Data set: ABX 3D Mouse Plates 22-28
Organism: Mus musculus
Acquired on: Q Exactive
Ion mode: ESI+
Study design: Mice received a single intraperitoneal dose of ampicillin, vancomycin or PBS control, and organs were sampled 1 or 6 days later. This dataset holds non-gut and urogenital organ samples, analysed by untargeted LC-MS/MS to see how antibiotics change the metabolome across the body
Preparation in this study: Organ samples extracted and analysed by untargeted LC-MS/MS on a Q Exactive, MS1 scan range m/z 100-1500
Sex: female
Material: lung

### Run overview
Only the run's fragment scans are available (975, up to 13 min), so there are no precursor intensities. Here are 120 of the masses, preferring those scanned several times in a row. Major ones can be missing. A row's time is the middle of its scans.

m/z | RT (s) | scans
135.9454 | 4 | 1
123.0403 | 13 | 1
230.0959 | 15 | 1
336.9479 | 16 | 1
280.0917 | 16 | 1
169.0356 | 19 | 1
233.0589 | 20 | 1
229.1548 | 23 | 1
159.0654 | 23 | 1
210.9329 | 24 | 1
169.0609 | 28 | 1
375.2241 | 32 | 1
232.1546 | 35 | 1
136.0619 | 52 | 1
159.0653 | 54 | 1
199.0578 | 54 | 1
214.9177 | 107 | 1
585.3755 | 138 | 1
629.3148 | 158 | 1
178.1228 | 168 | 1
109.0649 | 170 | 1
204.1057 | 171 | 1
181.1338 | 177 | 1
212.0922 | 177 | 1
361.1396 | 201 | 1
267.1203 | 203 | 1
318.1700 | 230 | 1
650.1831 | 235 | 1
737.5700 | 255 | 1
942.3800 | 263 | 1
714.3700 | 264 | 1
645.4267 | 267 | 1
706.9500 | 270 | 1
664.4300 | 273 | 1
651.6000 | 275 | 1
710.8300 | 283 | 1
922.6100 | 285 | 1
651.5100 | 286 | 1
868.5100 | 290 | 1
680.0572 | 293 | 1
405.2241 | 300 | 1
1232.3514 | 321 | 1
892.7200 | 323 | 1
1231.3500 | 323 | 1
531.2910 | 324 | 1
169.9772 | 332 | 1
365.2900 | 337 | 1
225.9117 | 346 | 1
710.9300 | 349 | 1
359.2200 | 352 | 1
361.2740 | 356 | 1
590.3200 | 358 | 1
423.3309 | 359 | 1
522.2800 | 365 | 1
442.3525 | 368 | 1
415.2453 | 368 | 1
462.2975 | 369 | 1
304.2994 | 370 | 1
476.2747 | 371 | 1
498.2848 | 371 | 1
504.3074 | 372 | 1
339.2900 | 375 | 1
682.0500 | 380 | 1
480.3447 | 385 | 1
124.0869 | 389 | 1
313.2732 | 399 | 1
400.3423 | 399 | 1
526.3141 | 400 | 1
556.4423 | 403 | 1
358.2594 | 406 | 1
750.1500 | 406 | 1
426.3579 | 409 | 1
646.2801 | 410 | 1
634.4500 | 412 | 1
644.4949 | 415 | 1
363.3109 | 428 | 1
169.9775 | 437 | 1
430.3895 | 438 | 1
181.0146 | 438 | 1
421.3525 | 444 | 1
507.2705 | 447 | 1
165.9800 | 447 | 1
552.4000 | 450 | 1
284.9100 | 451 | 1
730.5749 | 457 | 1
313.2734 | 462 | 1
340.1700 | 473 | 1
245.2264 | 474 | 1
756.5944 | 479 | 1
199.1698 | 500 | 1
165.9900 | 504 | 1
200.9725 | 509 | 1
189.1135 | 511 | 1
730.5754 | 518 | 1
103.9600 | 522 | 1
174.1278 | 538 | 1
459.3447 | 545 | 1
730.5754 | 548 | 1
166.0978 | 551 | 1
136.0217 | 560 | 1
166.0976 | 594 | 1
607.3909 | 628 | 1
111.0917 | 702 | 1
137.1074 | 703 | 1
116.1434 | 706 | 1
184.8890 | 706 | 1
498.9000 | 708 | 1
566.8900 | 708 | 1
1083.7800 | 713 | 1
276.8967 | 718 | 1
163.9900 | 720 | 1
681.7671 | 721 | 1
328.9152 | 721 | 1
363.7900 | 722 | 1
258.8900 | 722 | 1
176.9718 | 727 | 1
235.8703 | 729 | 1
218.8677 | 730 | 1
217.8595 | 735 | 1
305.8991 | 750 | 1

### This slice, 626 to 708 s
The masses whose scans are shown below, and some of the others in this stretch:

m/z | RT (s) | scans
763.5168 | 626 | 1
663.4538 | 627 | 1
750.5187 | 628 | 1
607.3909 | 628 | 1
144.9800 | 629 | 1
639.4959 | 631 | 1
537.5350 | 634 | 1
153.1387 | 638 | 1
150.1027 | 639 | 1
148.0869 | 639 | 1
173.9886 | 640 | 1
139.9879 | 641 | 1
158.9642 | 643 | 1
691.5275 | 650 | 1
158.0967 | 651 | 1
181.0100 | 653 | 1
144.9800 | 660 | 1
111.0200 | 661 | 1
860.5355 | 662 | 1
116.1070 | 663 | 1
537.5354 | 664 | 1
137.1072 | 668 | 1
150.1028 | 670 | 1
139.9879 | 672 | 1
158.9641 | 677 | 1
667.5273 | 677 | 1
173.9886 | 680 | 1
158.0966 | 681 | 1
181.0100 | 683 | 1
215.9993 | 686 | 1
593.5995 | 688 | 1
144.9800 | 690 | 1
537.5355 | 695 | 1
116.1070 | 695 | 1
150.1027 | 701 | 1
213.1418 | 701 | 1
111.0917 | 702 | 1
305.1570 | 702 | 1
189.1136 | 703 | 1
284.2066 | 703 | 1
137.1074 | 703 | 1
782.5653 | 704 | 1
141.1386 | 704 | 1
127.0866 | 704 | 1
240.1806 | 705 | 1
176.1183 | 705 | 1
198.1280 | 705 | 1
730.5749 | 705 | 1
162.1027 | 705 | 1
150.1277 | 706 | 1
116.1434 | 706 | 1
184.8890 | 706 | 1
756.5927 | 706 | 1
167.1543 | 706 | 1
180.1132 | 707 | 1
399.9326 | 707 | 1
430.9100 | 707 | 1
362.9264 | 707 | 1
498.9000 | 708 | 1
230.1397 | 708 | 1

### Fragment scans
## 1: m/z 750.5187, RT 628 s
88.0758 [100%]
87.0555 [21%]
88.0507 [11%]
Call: By mass alone: 88.0758 C4H10NO+, 87.0555 C3H7N2O+.

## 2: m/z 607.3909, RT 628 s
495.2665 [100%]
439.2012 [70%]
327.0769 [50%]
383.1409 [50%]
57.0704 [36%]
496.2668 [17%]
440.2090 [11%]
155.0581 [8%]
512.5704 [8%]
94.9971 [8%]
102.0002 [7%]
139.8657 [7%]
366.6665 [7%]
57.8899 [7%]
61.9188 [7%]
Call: Likely formula C38H55O4P ([M+H]+, ion C38H56O4P+). This scan alone may not settle the call. Confidence 0.82.
Assigned peaks: 57.0704 = C4H9+ | 383.1409 = C22H24O4P+ | 495.2665 = C30H40O4P+ (C8H16 lost)
Ranked candidates for C38H55O4P [M+H]+: CC(C)(C)c1ccc(OP(=O)(Oc2ccc(C(C)(C)C)cc2C(C)(C)C)Oc2ccc(C(C)(C)C)cc2C(C)(C)C)cc1 (in silico), p=13% | (2-tert-butylphenyl) bis(2,4-ditert-butylphenyl) phosphate, CC(C)(C)c1ccc(OP(=O)(Oc2ccccc2C(C)(C)C)Oc2ccc(C(C)(C)C)cc2C(C)(C)C)c(C(C)(C)C)c1, p=3% | none of these, p=84%

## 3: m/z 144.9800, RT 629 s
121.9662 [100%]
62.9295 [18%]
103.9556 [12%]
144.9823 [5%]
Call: Likely inorganic or metal-containing ion. This scan alone may not settle the call. Confidence 0.78.

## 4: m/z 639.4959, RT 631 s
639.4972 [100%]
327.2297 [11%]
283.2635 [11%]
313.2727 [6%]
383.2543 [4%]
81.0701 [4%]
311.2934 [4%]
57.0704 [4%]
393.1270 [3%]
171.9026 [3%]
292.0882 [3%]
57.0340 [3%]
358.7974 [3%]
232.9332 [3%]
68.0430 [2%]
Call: Ion formula probably C39H68NaO5+.
Assigned peaks: 57.0340 = C3H5O+ | 57.0704 = C4H9+ | 81.0701 = C6H9+ | 283.2635 = C18H35O2+ | 327.2297 = C20H32NaO2+ | 639.4972 = C39H68NaO5+ (precursor)

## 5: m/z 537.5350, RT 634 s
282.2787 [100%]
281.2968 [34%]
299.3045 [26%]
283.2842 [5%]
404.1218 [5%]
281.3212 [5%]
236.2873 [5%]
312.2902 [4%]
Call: Tentatively N-[2-(hexadecanoylamino)ethyl]hexadecanamide, CCCCCCCCCCCCCCCC(=O)NCCNC(=O)CCCCCCCCCCCCCCC or a related isomer (C34H68N2O2, [M+H]+). Confidence 0.66. Class: Fatty Acyls.
Assigned peaks: 281.3212 = C20H41+ | 282.2787 = C18H36NO+ | 312.2902 = C19H38NO2+

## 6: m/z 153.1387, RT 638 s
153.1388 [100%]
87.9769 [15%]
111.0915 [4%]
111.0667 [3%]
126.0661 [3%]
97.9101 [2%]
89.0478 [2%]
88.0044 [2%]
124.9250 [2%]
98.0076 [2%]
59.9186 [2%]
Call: Ion formula probably C9H17N2+. This scan alone may not settle the call.

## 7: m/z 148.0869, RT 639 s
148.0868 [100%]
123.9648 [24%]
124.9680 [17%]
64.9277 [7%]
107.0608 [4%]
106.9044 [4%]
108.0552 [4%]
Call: Ion formula probably C8H10N3+.

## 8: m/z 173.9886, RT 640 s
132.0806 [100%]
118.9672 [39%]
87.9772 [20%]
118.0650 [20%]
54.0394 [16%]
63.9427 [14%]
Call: Unassigned.

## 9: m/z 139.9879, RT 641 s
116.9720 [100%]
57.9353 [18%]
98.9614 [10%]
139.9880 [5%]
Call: Likely inorganic or metal-containing ion. This scan alone may not settle the call. Confidence 0.78.

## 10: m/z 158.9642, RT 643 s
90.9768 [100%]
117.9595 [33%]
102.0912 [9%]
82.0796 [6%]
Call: Likely salt cluster ion. Confidence 0.80.

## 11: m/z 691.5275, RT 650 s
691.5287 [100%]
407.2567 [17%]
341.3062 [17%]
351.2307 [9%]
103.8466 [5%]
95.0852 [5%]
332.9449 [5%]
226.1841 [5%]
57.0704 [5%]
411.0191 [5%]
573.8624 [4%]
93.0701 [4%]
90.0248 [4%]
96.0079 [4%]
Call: Probably PA 35:0, C38H75O8P, as [M+H]+. Confidence 0.80.
Assigned peaks: 57.0704 = C4H9+ | 93.0701 = C7H9+ | 95.0852 = C7H11+ | 341.3062 = C21H41O3+ | 351.2307 = C17H36O5P+ | 407.2567 = C20H40O6P+ | 691.5287 = C38H76O8P+ (precursor)

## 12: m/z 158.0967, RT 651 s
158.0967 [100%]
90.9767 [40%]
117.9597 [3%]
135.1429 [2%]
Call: Likely inorganic or metal-containing ion. This scan alone may not settle the call. Confidence 0.78.

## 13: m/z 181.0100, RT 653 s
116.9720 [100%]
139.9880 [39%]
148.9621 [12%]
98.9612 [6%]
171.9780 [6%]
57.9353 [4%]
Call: Likely inorganic or metal-containing ion. Confidence 0.80.

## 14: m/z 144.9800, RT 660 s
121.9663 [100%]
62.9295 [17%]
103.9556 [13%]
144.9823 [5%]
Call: Likely inorganic or metal-containing ion. This scan alone may not settle the call. Confidence 0.78.

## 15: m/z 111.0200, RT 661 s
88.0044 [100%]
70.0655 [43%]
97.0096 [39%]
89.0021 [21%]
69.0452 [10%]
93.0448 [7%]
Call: Unknown.

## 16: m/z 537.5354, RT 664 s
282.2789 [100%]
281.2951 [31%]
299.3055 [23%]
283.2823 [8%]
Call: Tentatively N-[2-(hexadecanoylamino)ethyl]hexadecanamide, CCCCCCCCCCCCCCCC(=O)NCCNC(=O)CCCCCCCCCCCCCCC or a related isomer (C34H68N2O2, [M+H]+). Confidence 0.68. Class: Fatty Acyls.
Assigned peaks: 281.2951 = C18H37N2+ | 282.2789 = C18H36NO+ | 299.3055 = C18H39N2O+

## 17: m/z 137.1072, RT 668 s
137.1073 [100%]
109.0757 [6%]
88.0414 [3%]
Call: Likely formula C8H12N2 ([M+H]+, ion C8H13N2+). This scan alone may not settle the call. Confidence 0.74.
Assigned peaks: 109.0757 = C6H9N2+ (C2H4 lost) | 137.1073 = C8H13N2+ (precursor)

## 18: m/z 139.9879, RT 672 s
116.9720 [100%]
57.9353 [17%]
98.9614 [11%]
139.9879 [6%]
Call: Likely inorganic or metal-containing ion. Confidence 0.80.

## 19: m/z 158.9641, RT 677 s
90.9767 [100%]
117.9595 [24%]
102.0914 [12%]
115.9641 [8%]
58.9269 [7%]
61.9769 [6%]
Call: Likely salt cluster ion. Confidence 0.80.

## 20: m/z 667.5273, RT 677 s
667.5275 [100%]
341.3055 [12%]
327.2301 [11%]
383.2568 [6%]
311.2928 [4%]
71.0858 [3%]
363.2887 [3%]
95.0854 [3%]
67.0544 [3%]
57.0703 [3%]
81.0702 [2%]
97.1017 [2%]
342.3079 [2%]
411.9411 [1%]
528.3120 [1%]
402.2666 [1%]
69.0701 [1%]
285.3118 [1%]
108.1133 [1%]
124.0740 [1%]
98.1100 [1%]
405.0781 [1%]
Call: Likely formula C41H72O5 ([M+Na]+, ion C41H72NaO5+). Confidence 0.89. Class: Glycerolipids. This scan alone may not settle the call.
Assigned peaks: 57.0703 = C4H9+ | 67.0544 = C5H7+ | 69.0701 = C5H9+ | 71.0858 = C5H11+ | 81.0702 = C6H9+ | 95.0854 = C7H11+ | 97.1017 = C7H13+ | 327.2301 = C20H32NaO2+ | 341.3055 = C21H41O3+ | 383.2568 = C23H36NaO3+ | 667.5275 = C41H72NaO5+ (precursor)

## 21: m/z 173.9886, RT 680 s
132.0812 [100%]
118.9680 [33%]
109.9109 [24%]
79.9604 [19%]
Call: Likely inorganic or metal-containing ion. Confidence 0.65.

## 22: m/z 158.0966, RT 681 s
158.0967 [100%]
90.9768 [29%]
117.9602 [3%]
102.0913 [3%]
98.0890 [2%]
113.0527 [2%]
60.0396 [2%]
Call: Likely inorganic or metal-containing ion. This scan alone may not settle the call. Confidence 0.78.

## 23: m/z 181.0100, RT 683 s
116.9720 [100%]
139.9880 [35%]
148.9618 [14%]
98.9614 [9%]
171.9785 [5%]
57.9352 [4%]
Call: Likely inorganic or metal-containing ion. Confidence 0.80.

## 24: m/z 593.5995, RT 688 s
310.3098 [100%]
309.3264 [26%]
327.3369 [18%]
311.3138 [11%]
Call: Likely CCCCCCCCCCCCCCCCCC(=O)NCCNC(=O)CCCCCCCCCCCCCCCCC or a close isomer (C38H76N2O2, [M+H]+). Confidence 0.75.
Assigned peaks: 309.3264 = C20H41N2+ | 310.3098 = C20H40NO+ | 327.3369 = C20H43N2O+

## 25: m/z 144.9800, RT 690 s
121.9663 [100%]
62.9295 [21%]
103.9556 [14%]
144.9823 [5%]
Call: Likely inorganic or metal-containing ion. This scan alone may not settle the call. Confidence 0.78.

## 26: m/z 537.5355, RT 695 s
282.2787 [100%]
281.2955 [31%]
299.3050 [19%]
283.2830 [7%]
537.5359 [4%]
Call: Tentatively N-[2-(hexadecanoylamino)ethyl]hexadecanamide, CCCCCCCCCCCCCCCC(=O)NCCNC(=O)CCCCCCCCCCCCCCC or a related isomer (C34H68N2O2, [M+H]+). Confidence 0.68.
Assigned peaks: 281.2955 = C18H37N2+ | 282.2787 = C18H36NO+ | 299.3050 = C18H39N2O+ | 537.5359 = C34H69N2O2+ (precursor)

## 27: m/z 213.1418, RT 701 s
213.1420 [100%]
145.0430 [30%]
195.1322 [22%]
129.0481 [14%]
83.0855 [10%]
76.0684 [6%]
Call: Neutral losses: H2O to 195.1322. By mass alone: 83.0855 C6H11+.

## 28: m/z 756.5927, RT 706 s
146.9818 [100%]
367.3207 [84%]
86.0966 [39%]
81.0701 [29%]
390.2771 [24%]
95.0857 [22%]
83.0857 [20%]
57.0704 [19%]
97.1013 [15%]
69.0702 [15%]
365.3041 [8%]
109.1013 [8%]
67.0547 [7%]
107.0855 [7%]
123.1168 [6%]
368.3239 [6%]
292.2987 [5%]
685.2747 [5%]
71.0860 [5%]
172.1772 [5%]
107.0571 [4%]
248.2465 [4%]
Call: Composition C43H83NO7P+; not identified further. Confidence 0.92. Class: Glycerophospholipids. This scan alone may not settle the call.
Assigned peaks: 57.0704 = C4H9+ | 67.0547 = C5H7+ | 69.0702 = C5H9+ | 71.0860 = C5H11+ | 81.0701 = C6H9+ | 83.0857 = C6H11+ | 86.0966 = C5H12N+ | 95.0857 = C7H11+ | 97.1013 = C7H13+ | 107.0855 = C8H11+ | 109.1013 = C8H13+ | 123.1168 = C9H15+ | 365.3041 = C23H41O3+ | 367.3207 = C23H43O3+ | 390.2771 = C20H41NO4P+

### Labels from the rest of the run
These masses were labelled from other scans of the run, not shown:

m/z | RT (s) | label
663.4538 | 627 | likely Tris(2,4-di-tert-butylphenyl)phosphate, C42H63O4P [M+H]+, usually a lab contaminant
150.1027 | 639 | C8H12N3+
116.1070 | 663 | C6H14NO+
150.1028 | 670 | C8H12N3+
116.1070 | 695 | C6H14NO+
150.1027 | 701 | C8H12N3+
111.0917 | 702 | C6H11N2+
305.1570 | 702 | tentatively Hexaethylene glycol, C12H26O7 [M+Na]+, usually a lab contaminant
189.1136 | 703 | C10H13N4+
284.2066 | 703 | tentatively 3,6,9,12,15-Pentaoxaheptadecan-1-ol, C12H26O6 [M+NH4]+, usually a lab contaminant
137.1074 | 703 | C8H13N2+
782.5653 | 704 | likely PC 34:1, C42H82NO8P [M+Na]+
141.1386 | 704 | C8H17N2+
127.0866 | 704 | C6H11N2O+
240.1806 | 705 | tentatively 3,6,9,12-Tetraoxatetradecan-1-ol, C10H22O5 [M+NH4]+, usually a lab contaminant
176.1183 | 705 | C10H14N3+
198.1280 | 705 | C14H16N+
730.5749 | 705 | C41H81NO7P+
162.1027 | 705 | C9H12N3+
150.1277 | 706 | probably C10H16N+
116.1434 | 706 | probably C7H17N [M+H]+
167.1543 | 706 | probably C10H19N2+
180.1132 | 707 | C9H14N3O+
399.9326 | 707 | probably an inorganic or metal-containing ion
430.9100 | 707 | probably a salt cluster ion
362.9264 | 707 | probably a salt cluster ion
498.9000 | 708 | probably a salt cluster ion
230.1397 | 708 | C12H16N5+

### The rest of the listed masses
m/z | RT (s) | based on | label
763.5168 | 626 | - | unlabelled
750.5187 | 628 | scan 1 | unlabelled
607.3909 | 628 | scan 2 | probably C38H55O4P [M+H]+
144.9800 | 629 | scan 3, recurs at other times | probably an inorganic or metal-containing ion (perhaps background, or a peak's tail)
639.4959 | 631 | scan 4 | tentatively C39H68NaO5+
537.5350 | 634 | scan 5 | tentatively N-[2-(hexadecanoylamino)ethyl]hexadecanamide or an isomer, C34H68N2O2 [M+H]+, usually a lab contaminant
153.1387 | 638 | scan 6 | tentatively C9H17N2+
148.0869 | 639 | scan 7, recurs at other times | tentatively C8H10N3+ (perhaps background, or a peak's tail)
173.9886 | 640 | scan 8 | unlabelled
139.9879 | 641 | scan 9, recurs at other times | probably an inorganic or metal-containing ion (perhaps background, or a peak's tail)
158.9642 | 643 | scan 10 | probably a salt cluster ion
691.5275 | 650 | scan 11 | likely PA 35:0, C38H75O8P [M+H]+
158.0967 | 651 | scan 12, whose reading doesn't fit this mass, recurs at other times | unlabelled (perhaps background, or a peak's tail)
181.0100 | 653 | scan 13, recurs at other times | probably an inorganic or metal-containing ion (perhaps background, or a peak's tail)
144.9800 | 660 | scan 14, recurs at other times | probably an inorganic or metal-containing ion (perhaps background, or a peak's tail)
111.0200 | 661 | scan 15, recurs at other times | unlabelled (perhaps background, or a peak's tail)
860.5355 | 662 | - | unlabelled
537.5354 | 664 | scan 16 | tentatively N-[2-(hexadecanoylamino)ethyl]hexadecanamide or an isomer, C34H68N2O2 [M+H]+, usually a lab contaminant
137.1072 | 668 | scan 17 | probably C8H12N2 [M+H]+
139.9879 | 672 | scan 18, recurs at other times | probably an inorganic or metal-containing ion (perhaps background, or a peak's tail)
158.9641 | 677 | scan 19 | probably a salt cluster ion
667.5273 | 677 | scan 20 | probably C41H72O5 [M+Na]+
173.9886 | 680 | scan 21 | probably an inorganic or metal-containing ion
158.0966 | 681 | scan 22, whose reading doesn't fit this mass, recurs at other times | unlabelled (perhaps background, or a peak's tail)
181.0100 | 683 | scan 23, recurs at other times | probably an inorganic or metal-containing ion (perhaps background, or a peak's tail)
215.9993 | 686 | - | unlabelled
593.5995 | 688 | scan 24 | likely CCCCCCCCCCCCCCCCCC(=O)NCCNC(=O)CCCCCCCCCCCCCCCCC or an isomer, C38H76N2O2 [M+H]+, usually a lab contaminant
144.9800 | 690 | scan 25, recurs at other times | probably an inorganic or metal-containing ion (perhaps background, or a peak's tail)
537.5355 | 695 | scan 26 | tentatively N-[2-(hexadecanoylamino)ethyl]hexadecanamide or an isomer, C34H68N2O2 [M+H]+, usually a lab contaminant
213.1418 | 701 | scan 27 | unlabelled
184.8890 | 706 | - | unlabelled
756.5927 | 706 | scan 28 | probably C43H83NO7P+